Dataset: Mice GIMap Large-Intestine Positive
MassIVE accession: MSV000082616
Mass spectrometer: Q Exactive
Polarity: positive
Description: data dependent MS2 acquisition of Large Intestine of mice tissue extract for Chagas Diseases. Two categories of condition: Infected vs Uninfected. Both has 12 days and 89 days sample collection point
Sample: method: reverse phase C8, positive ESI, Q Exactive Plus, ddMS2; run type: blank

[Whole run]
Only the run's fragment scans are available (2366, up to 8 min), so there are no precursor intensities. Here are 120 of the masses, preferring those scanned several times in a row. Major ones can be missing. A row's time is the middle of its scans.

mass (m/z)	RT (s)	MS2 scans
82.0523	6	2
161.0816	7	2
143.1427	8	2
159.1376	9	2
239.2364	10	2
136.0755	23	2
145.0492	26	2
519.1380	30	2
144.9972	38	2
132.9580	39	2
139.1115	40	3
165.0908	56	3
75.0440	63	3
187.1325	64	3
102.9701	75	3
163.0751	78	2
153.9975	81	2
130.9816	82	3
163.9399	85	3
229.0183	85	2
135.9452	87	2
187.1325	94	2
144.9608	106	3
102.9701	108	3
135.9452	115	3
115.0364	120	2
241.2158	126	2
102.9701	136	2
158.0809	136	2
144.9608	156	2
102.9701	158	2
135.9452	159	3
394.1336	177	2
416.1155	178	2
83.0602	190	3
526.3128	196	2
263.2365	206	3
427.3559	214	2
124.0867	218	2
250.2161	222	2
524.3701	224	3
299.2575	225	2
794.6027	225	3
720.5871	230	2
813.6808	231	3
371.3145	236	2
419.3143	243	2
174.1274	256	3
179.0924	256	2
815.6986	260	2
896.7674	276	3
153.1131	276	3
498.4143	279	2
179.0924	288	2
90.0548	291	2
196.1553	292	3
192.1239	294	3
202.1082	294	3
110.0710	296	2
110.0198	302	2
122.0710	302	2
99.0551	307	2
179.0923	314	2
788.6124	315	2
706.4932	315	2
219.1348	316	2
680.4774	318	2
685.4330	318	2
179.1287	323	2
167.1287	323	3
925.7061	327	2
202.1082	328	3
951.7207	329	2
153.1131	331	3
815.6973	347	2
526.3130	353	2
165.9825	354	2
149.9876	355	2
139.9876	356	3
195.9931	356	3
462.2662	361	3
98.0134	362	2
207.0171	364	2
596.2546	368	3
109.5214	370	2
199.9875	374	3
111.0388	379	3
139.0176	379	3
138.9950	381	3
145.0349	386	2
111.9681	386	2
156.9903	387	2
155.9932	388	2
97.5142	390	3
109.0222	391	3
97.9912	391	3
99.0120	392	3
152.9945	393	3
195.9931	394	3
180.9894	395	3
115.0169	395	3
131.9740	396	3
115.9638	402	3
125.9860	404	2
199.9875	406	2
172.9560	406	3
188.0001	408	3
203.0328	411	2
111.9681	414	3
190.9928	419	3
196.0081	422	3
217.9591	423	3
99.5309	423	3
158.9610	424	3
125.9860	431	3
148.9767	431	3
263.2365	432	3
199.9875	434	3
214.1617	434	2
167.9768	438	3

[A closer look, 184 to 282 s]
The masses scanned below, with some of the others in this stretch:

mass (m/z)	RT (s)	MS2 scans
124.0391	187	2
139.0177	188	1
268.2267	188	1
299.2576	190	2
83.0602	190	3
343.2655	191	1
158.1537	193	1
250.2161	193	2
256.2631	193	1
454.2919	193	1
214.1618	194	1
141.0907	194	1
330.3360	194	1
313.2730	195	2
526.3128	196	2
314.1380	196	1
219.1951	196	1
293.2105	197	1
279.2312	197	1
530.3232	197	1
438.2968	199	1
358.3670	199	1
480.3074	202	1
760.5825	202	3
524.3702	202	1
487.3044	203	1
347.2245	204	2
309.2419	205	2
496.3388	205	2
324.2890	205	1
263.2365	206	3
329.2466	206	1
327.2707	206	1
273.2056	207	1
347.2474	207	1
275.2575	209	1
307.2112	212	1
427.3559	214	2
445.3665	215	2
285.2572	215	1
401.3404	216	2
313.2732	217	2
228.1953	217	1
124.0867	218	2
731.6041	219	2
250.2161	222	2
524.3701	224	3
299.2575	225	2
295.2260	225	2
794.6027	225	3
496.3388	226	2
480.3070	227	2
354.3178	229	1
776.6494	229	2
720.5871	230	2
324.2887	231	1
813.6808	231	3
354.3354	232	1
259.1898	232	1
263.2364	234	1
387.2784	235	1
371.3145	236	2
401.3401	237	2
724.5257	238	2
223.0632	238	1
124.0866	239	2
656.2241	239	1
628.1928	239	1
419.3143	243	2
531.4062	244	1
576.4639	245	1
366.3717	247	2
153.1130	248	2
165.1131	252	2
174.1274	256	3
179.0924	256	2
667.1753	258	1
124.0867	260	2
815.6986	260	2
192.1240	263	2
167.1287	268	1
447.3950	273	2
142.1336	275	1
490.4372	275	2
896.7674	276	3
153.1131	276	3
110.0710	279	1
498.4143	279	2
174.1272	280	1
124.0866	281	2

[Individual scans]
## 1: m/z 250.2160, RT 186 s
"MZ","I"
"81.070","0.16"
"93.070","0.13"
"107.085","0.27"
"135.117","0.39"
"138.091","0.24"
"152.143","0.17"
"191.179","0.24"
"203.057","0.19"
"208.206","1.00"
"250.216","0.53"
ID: Composition C16H28NO+; not identified further. Confidence 0.99.
Annotated peaks: m/z 250.216 C16H28NO+ (precursor) | m/z 208.206 C14H26N+ (C2H2O lost) | m/z 191.179 C14H23+ (C2H5NO lost) | m/z 152.143 C10H18N+ (C6H10O lost) | m/z 138.091 C8H12NO+ | m/z 135.117 C10H15+ | m/z 107.085 C8H11+ | m/z 93.070 C7H9+ | m/z 81.070 C6H9+

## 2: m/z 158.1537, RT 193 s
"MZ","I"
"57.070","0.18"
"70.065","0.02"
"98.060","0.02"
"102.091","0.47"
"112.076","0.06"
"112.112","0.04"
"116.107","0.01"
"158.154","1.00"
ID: Likely formula C9H19NO ([M+H]+, ion C9H20NO+). Confidence 0.99.
Possible structures for C9H19NO [M+H]+ (probability): N,N-dibutylformamide, CCCCN(C=O)CCCC (0.12) | N-(2-methylpropyl)pentanamide, CCCCC(=O)NCC(C)C (0.04) | none of these (0.84)
Annotated peaks: m/z 158.154 C9H20NO+ (precursor) | m/z 112.112 C7H14N+ (C2H6O lost) | m/z 102.091 C5H12NO+ (C4H8 lost) | m/z 57.070 C4H9+

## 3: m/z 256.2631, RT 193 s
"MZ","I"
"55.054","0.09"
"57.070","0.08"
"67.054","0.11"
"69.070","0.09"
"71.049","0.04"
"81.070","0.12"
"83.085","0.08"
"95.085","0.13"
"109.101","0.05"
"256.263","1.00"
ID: Likely formula C16H33NO ([M+H]+, ion C16H34NO+). Confidence 0.73.
Annotated peaks: m/z 256.263 C16H34NO+ (precursor) | m/z 109.101 C8H13+ | m/z 95.085 C7H11+ | m/z 83.085 C6H11+ | m/z 81.070 C6H9+ | m/z 71.049 C4H7O+ | m/z 69.070 C5H9+ | m/z 67.054 C5H7+ | m/z 57.070 C4H9+ | m/z 55.054 C4H7+

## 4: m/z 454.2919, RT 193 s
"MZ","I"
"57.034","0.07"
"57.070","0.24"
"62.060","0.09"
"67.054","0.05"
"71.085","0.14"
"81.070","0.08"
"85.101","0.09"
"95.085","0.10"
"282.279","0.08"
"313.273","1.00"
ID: [M+H]+ of LPE 16:0, C21H44NO7P (rule-based lipid annotation). Branching and the place of the chain on the backbone are not determined.
Annotated peaks: m/z 313.273 C19H37O3+ | m/z 282.279 C18H36NO+ | m/z 95.085 C7H11+ | m/z 85.101 C6H13+ | m/z 81.070 C6H9+ | m/z 71.085 C5H11+ | m/z 67.054 C5H7+ | m/z 62.060 C2H8NO+ | m/z 57.070 C4H9+ | m/z 57.034 C3H5O+

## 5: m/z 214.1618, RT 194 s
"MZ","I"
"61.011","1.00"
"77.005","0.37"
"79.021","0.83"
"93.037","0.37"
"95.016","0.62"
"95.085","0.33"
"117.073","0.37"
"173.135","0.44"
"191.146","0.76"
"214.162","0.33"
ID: Tentative composition C12H24NS+. This spectrum alone may not be enough to confirm it.

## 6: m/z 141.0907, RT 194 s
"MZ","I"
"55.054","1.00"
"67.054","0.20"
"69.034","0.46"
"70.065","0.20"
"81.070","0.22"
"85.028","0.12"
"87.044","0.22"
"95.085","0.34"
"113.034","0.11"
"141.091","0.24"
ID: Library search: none. Formula: undetermined. Mass differences fit CH2O2 to 95.085, C4H8 to 85.028, C2H4O2 to 81.070. Fragments with one fitting formula: 95.085 C7H11+, 87.044 C4H7O2+, 85.028 C4H5O2+, 81.070 C6H9+, 70.065 C4H8N+, 69.034 C4H5O+, 67.054 C5H7+, 55.054 C4H7+.

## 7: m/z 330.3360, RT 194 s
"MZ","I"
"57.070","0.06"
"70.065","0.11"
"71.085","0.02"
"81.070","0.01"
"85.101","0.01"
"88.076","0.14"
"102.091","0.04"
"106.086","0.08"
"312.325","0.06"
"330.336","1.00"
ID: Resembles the [M+H]+ spectrum of Lauryldiethanolamine (CCCCCCCCCCCCN(CCO)CCO, m/z 274.2741); the precursor differs by +C4H8. Formula C20H43NO2, [M+H]+. Reads as C4H8 more (longer chain).
Annotated peaks: m/z 330.336 C20H44NO2+ (precursor) | m/z 312.325 C20H42NO+ (H2O lost) | m/z 106.086 C4H12NO2+ | m/z 102.091 C5H12NO+ | m/z 88.076 C4H10NO+ | m/z 85.101 C6H13+ | m/z 71.085 C5H11+ | m/z 70.065 C4H8N+ | m/z 57.070 C4H9+

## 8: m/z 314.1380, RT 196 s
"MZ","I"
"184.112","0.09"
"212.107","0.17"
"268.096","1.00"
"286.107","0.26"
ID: Coumarin 314, CCOC(=O)c1cc2cc3c4c(c2oc1=O)CCCN4CCC3; C18H19NO4, [M+H]+. No standard was run. Confidence 0.90.
Possible structures for C18H19NO4 [M+H]+ (probability): Coumarin 314, CCOC(=O)c1cc2cc3c4c(c2oc1=O)CCCN4CCC3 (0.90) | none of these (0.10)
Annotated peaks: m/z 286.107 C16H16NO4+ (C2H4 lost) | m/z 268.096 C16H14NO3+ (C2H6O lost) | m/z 212.107 C14H14NO+ | m/z 184.112 C13H14N+

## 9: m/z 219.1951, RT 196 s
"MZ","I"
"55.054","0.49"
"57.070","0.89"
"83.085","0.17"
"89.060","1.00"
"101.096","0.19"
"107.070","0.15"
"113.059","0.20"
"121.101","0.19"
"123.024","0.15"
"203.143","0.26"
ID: Likely formula C12H26O3 ([M+H]+, ion C12H27O3+). Confidence 0.94. Likely class: Organooxygen compounds.
Possible structures for C12H26O3 [M+H]+ (probability): 1-[2-(2-butoxyethoxy)ethoxy]butane, CCCCOCCOCCOCCCC (0.48) | none of these (0.52)
Annotated peaks: m/z 121.101 C9H13+ | m/z 107.070 C4H11O3+ | m/z 101.096 C6H13O+ | m/z 83.085 C6H11+ | m/z 57.070 C4H9+ | m/z 55.054 C4H7+

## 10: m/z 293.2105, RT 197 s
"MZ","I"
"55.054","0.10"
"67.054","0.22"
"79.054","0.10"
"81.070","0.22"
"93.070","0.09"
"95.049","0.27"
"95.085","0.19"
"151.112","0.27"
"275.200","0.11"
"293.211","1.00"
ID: Composition C18H29O3+; not identified further. Confidence 1.00. Likely class: Fatty Acyls.
Annotated peaks: m/z 293.211 C18H29O3+ (precursor) | m/z 275.200 C18H27O2+ (H2O lost) | m/z 151.112 C10H15O+ | m/z 95.085 C7H11+ | m/z 95.049 C6H7O+ | m/z 93.070 C7H9+ | m/z 81.070 C6H9+ | m/z 79.054 C6H7+ | m/z 67.054 C5H7+ | m/z 55.054 C4H7+

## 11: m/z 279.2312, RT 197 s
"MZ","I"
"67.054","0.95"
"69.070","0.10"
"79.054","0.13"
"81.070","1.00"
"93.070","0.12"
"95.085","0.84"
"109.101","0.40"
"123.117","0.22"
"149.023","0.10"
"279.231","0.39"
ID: Composition C18H31O2+; not identified further. Confidence 1.00. Likely class: Fatty Acyls.
Annotated peaks: m/z 279.231 C18H31O2+ (precursor) | m/z 123.117 C9H15+ | m/z 109.101 C8H13+ | m/z 95.085 C7H11+ | m/z 93.070 C7H9+ | m/z 81.070 C6H9+ | m/z 79.054 C6H7+ | m/z 69.070 C5H9+ | m/z 67.054 C5H7+

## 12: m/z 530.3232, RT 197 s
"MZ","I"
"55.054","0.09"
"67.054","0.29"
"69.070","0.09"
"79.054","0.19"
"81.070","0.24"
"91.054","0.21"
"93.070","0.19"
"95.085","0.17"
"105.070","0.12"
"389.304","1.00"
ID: Lipid: LPE 22:4 (C27H48NO7P, [M+H]+). The chain is known only by its carbons and double bonds.
Annotated peaks: m/z 389.304 C25H41O3+ | m/z 105.070 C8H9+ | m/z 95.085 C7H11+ | m/z 93.070 C7H9+ | m/z 91.054 C7H7+ | m/z 81.070 C6H9+ | m/z 79.054 C6H7+ | m/z 69.070 C5H9+ | m/z 67.054 C5H7+ | m/z 55.054 C4H7+

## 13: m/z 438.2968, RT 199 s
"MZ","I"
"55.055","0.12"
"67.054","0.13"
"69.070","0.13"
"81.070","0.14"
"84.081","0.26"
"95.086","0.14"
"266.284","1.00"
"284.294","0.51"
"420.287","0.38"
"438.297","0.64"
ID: [M+H]+ of C21H44NO6P. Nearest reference: LPE O-16:1; the fit is partial. Double-bond position and branching are not determined. Class: ether lysophosphatidylethanolamine.
Annotated peaks: m/z 438.297 C21H45NO6P+ (precursor) | m/z 420.287 C21H43NO5P+ (H2O lost) | m/z 284.294 C18H38NO+ | m/z 266.284 C18H36N+ | m/z 95.086 C7H11+ | m/z 84.081 C5H10N+ | m/z 81.070 C6H9+

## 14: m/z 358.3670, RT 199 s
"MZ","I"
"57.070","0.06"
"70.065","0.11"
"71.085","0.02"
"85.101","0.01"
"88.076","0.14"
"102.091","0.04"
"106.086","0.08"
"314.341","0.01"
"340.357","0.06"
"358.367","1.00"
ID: Composition C22H48NO2+; not identified further. Confidence 1.00.
Annotated peaks: m/z 358.367 C22H48NO2+ (precursor) | m/z 340.357 C22H46NO+ (H2O lost) | m/z 314.341 C20H44NO+ (C2H4O lost) | m/z 85.101 C6H13+ | m/z 71.085 C5H11+ | m/z 57.070 C4H9+

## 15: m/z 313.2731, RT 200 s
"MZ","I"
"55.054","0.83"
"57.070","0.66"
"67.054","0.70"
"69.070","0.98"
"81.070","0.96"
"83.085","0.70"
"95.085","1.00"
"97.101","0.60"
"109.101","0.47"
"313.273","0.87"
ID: Composition C19H37O3+; not identified further. Confidence 1.00. Likely class: Fatty Acyls.
Annotated peaks: m/z 313.273 C19H37O3+ (precursor) | m/z 109.101 C8H13+ | m/z 97.101 C7H13+ | m/z 95.085 C7H11+ | m/z 83.085 C6H11+ | m/z 81.070 C6H9+ | m/z 69.070 C5H9+ | m/z 67.054 C5H7+ | m/z 57.070 C4H9+ | m/z 55.054 C4H7+

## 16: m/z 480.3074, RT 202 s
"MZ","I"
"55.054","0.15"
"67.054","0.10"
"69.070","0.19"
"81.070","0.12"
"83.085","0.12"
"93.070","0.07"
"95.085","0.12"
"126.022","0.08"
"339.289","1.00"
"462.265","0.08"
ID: [M+H]+ of LPE 18:1, C23H46NO7P (rule-based lipid annotation).
Annotated peaks: m/z 339.289 C21H39O3+ | m/z 95.085 C7H11+ | m/z 93.070 C7H9+ | m/z 83.085 C6H11+ | m/z 81.070 C6H9+ | m/z 69.070 C5H9+ | m/z 67.054 C5H7+ | m/z 55.054 C4H7+

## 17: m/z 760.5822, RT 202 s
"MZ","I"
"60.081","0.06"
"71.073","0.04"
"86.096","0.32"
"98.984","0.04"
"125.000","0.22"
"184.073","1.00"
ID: Fragments are those of a phosphatidylcholine. Mass fits PC 34:1, C42H82NO8P, as [M+H]+.
Annotated peaks: m/z 184.073 C5H15NO4P+ | m/z 125.000 C2H6O4P+ | m/z 86.096 C5H12N+ | m/z 60.081 C3H10N+

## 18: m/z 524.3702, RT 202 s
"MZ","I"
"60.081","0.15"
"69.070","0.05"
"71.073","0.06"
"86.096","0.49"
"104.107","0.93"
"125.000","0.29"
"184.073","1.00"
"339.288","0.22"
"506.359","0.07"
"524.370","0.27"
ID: [M+H]+ of LPC 18:0, C26H54NO7P (rule-based lipid annotation).
Annotated peaks: m/z 524.370 C26H55NO7P+ (precursor) | m/z 506.359 C26H53NO6P+ (H2O lost) | m/z 339.288 C21H39O3+ | m/z 184.073 C5H15NO4P+ | m/z 125.000 C2H6O4P+ | m/z 104.107 C5H14NO+ | m/z 86.096 C5H12N+ | m/z 69.070 C5H9+ | m/z 60.081 C3H10N+

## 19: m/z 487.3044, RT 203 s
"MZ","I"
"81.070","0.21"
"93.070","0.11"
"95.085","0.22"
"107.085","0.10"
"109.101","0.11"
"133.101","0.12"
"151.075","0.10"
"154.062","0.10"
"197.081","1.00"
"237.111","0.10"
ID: Composition C29H43O6+; not identified further. Confidence 1.00. Likely class: Prenol lipids.
Annotated peaks: m/z 237.111 C13H17O4+ | m/z 197.081 C10H13O4+ | m/z 154.062 C8H10O3+• | m/z 151.075 C9H11O2+ | m/z 133.101 C10H13+ | m/z 109.101 C8H13+ | m/z 107.085 C8H11+ | m/z 95.085 C7H11+ | m/z 93.070 C7H9+ | m/z 81.070 C6H9+

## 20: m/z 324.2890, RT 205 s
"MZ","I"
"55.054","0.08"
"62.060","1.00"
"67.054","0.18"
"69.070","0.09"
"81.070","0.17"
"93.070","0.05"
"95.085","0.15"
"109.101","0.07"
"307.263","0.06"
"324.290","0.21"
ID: Lipid NAE 18:2 (C20H37NO2, [M+H]+); chains and positions are not fixed. Confidence 0.99.
Annotated peaks: m/z 324.290 C20H38NO2+ (precursor) | m/z 307.263 C20H35O2+ (NH3 lost) | m/z 109.101 C8H13+ | m/z 95.085 C7H11+ | m/z 93.070 C7H9+ | m/z 81.070 C6H9+ | m/z 69.070 C5H9+ | m/z 67.054 C5H7+ | m/z 62.060 C2H8NO+ | m/z 55.054 C4H7+

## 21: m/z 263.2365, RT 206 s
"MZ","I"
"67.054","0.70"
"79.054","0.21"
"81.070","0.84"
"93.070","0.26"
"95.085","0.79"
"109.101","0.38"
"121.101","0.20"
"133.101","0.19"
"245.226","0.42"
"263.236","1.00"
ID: Composition C18H31O+; not identified further. Confidence 1.00. Likely class: Fatty Acyls.
Annotated peaks: m/z 263.236 C18H31O+ (precursor) | m/z 245.226 C18H29+ (H2O lost) | m/z 133.101 C10H13+ | m/z 121.101 C9H13+ | m/z 109.101 C8H13+ | m/z 95.085 C7H11+ | m/z 93.070 C7H9+ | m/z 81.070 C6H9+ | m/z 79.054 C6H7+ | m/z 67.054 C5H7+

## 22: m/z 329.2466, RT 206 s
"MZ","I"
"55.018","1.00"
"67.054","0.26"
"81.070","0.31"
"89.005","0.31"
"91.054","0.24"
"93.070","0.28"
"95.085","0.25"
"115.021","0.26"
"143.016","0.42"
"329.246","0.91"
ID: Composition C22H33O2+; not identified further. Confidence 1.00.
Annotated peaks: m/z 329.246 C22H33O2+ (precursor) | m/z 95.085 C7H11+ | m/z 93.070 C7H9+ | m/z 91.054 C7H7+ | m/z 81.070 C6H9+ | m/z 67.054 C5H7+ | m/z 55.018 C3H3O+

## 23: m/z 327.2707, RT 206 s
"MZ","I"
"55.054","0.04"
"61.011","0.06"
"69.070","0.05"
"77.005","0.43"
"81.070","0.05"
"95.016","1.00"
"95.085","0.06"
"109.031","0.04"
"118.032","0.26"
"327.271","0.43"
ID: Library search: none. Formula: undetermined. Fragments with one fitting formula: 95.085 C7H11+, 81.070 C6H9+.

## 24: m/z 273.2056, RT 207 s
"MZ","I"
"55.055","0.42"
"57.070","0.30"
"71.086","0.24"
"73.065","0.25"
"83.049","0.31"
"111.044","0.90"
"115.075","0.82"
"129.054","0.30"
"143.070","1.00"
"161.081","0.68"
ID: Tentatively 1-O-ethyl 6-O-heptyl hexanedioate, CCCCCCCOC(=O)CCCCC(=O)OCC or a related isomer (C15H28O4, [M+H]+). Confidence 0.51.
Annotated peaks: m/z 161.081 C7H13O4+ | m/z 143.070 C7H11O3+ | m/z 129.054 C6H9O3+ | m/z 115.075 C6H11O2+ | m/z 111.044 C6H7O2+ | m/z 83.049 C5H7O+ | m/z 73.065 C4H9O+ | m/z 71.086 C5H11+ | m/z 57.070 C4H9+ | m/z 55.055 C4H7+

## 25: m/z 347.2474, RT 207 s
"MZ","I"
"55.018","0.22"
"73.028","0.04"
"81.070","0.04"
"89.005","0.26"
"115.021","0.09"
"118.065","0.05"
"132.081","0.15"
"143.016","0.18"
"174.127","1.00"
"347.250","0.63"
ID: Possibly a dimer of the ion at 174.127. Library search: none. Candidate ion formulas, none certain: C24H31N2+, score 0.20. Fragments with one fitting formula: 174.127 C12H16N+, 132.081 C9H10N+, 55.018 C3H3O+.

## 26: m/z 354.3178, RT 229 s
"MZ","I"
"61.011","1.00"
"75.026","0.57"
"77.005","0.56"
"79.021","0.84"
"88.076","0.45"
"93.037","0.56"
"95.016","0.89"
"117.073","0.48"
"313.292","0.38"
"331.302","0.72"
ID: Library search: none. Formula: undetermined. Fragments with one fitting formula: 88.076 C4H10NO+.

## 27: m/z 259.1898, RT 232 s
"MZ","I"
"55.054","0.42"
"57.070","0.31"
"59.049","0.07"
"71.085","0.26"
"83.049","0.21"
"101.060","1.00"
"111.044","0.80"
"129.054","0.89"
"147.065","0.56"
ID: [M+H]+ of C14H26O4; probably Mono(2-ethylhexyl) adipate, CCCCC(CC)COC(=O)CCCCC(=O)O or a near isomer. Confidence 0.83. Likely class: Fatty Acyls.
Possible structures for C14H26O4 [M+H]+ (probability): Mono(2-ethylhexyl) adipate, CCCCC(CC)COC(=O)CCCCC(=O)O (0.33) | Diisobutyl adipate, CC(C)COC(=O)CCCCC(=O)OCC(C)C (0.04) | none of these (0.63)
Annotated peaks: m/z 147.065 C6H11O4+ | m/z 129.054 C6H9O3+ | m/z 111.044 C6H7O2+ | m/z 101.060 C5H9O2+ | m/z 83.049 C5H7O+ | m/z 71.085 C5H11+ | m/z 59.049 C3H7O+ | m/z 57.070 C4H9+ | m/z 55.054 C4H7+

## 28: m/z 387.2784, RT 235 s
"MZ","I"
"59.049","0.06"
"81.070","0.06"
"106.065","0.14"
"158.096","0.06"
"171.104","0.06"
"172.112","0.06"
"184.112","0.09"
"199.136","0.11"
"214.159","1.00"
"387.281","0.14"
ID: Tentatively CC1=CC(C)(C)Nc2ccc(C(C)(C)c3ccc4c(c3)C(C)=CC(C)(C)N4)cc21 or a related isomer (C27H34N2, [M+H]+). Confidence 0.52.
Possible structures for C27H34N2 [M+H]+ (probability): CC1=CC(C)(C)Nc2ccc(C(C)(C)c3ccc4c(c3)C(C)=CC(C)(C)N4)cc21 (0.35) | CC1=CC(C)(C)Nc2cc(C(C)(C)c3ccc4c(c3)NC(C)(C)C=C4C)ccc21 (0.07) | none of these (0.58)
Annotated peaks: m/z 387.281 C27H35N2+ (precursor) | m/z 214.159 C15H20N+ | m/z 199.136 C14H17N+• | m/z 184.112 C13H14N+ | m/z 172.112 C12H14N+ | m/z 158.096 C11H12N+ | m/z 106.065 C7H8N+ | m/z 81.070 C6H9+

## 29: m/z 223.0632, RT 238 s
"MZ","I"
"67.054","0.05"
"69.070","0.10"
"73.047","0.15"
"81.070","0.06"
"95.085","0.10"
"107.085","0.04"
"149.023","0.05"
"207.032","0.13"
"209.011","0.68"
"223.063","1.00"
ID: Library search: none. Formula: undetermined. Fragments with one fitting formula: 107.085 C8H11+, 95.085 C7H11+, 81.070 C6H9+, 69.070 C5H9+, 67.054 C5H7+.

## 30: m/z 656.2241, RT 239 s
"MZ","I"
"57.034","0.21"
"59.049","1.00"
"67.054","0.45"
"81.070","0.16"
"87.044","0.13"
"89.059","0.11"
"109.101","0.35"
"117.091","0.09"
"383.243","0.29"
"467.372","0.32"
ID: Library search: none. Candidate ion formulas, none certain: C22H42NO21+, score 0.15. Fragments with one fitting formula: 117.091 C6H13O2+, 109.101 C8H13+, 89.059 C4H9O2+, 87.044 C4H7O2+, 81.070 C6H9+, 67.054 C5H7+, 59.049 C3H7O+, 57.034 C3H5O+.

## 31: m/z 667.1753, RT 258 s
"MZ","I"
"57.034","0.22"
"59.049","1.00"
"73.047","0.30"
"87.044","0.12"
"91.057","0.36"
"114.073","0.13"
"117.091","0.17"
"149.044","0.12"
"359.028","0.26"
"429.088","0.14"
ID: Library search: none. Formula: undetermined. Fragments with one fitting formula: 149.044 C5H9O5+, 117.091 C6H13O2+, 87.044 C4H7O2+, 59.049 C3H7O+, 57.034 C3H5O+.

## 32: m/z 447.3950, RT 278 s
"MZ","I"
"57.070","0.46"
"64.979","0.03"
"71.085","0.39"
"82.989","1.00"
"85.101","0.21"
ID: Likely formula C26H55O3P ([M+H]+, ion C26H56O3P+). Confidence 0.88.
Annotated peaks: m/z 85.101 C6H13+ | m/z 82.989 H4O3P+ | m/z 71.085 C5H11+ | m/z 57.070 C4H9+

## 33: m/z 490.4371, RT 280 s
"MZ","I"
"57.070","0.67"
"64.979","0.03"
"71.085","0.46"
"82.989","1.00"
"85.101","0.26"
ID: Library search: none. Candidate ion formulas, none certain: C28H61NO3P+, score 0.46. Fragments with one fitting formula: 85.101 C6H13+, 71.085 C5H11+, 57.070 C4H9+.

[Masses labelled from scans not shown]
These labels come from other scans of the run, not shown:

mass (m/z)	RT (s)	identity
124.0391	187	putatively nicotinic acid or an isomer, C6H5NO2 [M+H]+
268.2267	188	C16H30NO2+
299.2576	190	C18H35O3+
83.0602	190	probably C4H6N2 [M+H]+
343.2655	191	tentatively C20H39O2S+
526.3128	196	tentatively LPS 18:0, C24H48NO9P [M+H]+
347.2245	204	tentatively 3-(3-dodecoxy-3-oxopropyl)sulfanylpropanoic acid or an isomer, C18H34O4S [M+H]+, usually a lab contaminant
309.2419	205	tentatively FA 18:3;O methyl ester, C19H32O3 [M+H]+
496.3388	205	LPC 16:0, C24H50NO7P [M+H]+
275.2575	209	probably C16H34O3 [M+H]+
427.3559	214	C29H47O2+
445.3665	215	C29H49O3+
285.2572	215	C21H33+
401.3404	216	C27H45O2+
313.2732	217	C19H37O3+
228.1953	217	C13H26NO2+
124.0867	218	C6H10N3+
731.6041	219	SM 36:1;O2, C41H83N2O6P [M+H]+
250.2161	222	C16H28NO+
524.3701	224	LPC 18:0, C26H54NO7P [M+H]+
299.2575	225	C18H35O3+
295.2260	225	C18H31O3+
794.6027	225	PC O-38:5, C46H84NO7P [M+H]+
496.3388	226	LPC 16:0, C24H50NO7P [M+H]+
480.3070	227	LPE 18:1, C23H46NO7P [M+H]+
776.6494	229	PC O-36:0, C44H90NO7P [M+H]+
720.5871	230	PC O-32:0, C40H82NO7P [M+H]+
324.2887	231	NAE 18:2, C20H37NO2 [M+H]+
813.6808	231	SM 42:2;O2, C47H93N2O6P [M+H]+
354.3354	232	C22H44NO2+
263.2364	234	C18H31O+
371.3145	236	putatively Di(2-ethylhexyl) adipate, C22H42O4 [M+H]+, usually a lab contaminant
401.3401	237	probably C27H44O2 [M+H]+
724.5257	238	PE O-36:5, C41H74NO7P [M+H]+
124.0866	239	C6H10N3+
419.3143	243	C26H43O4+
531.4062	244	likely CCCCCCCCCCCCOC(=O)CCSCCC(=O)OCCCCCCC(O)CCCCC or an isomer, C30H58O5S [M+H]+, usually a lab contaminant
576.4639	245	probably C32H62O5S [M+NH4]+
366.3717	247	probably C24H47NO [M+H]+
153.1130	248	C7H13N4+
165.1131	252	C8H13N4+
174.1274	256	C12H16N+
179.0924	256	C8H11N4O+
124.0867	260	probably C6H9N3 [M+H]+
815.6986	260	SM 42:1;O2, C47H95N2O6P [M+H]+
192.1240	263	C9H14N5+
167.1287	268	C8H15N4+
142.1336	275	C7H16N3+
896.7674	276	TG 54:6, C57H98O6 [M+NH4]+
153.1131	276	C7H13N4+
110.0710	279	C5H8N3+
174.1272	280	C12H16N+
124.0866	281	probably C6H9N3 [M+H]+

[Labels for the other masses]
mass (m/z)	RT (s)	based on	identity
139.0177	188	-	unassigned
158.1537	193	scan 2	probably C9H19NO [M+H]+
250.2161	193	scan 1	C16H28NO+
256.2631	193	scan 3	probably C16H33NO [M+H]+
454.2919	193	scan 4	LPE 16:0, C21H44NO7P [M+H]+
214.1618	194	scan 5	tentatively C12H24NS+
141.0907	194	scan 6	unassigned
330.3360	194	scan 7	probably C20H43NO2 [M+H]+
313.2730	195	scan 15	C19H37O3+
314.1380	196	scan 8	Coumarin 314, C18H19NO4 [M+H]+, usually a lab contaminant
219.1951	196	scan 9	probably C12H26O3 [M+H]+
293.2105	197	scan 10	C18H29O3+
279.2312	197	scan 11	C18H31O2+
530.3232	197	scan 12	LPE 22:4, C27H48NO7P [M+H]+
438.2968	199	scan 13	tentatively LPE O-16:1 or an isomer, C21H44NO6P [M+H]+
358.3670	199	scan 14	C22H48NO2+
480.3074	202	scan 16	LPE 18:1, C23H46NO7P [M+H]+
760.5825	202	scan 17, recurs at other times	PC 34:1, C42H82NO8P [M+H]+ (perhaps background, or a peak's tail)
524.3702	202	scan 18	LPC 18:0, C26H54NO7P [M+H]+
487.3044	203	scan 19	C29H43O6+
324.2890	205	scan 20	NAE 18:2, C20H37NO2 [M+H]+
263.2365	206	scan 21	C18H31O+
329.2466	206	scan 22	C22H33O2+
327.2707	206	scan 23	unassigned
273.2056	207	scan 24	tentatively 1-O-ethyl 6-O-heptyl hexanedioate or an isomer, C15H28O4 [M+H]+, usually a lab contaminant
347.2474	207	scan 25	unassigned
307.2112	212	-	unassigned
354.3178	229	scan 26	unassigned
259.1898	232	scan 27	likely Mono(2-ethylhexyl) adipate or an isomer, C14H26O4 [M+H]+, usually a lab contaminant
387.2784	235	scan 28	tentatively CC1=CC(C)(C)Nc2ccc(C(C)(C)c3ccc4c(c3)C(C)=CC(C)(C)N4)cc21 or an isomer, C27H34N2 [M+H]+, usually a lab contaminant
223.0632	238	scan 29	unassigned
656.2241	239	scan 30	unassigned
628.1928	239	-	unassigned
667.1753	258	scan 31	unassigned
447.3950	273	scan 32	probably C26H55O3P [M+H]+
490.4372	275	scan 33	unassigned
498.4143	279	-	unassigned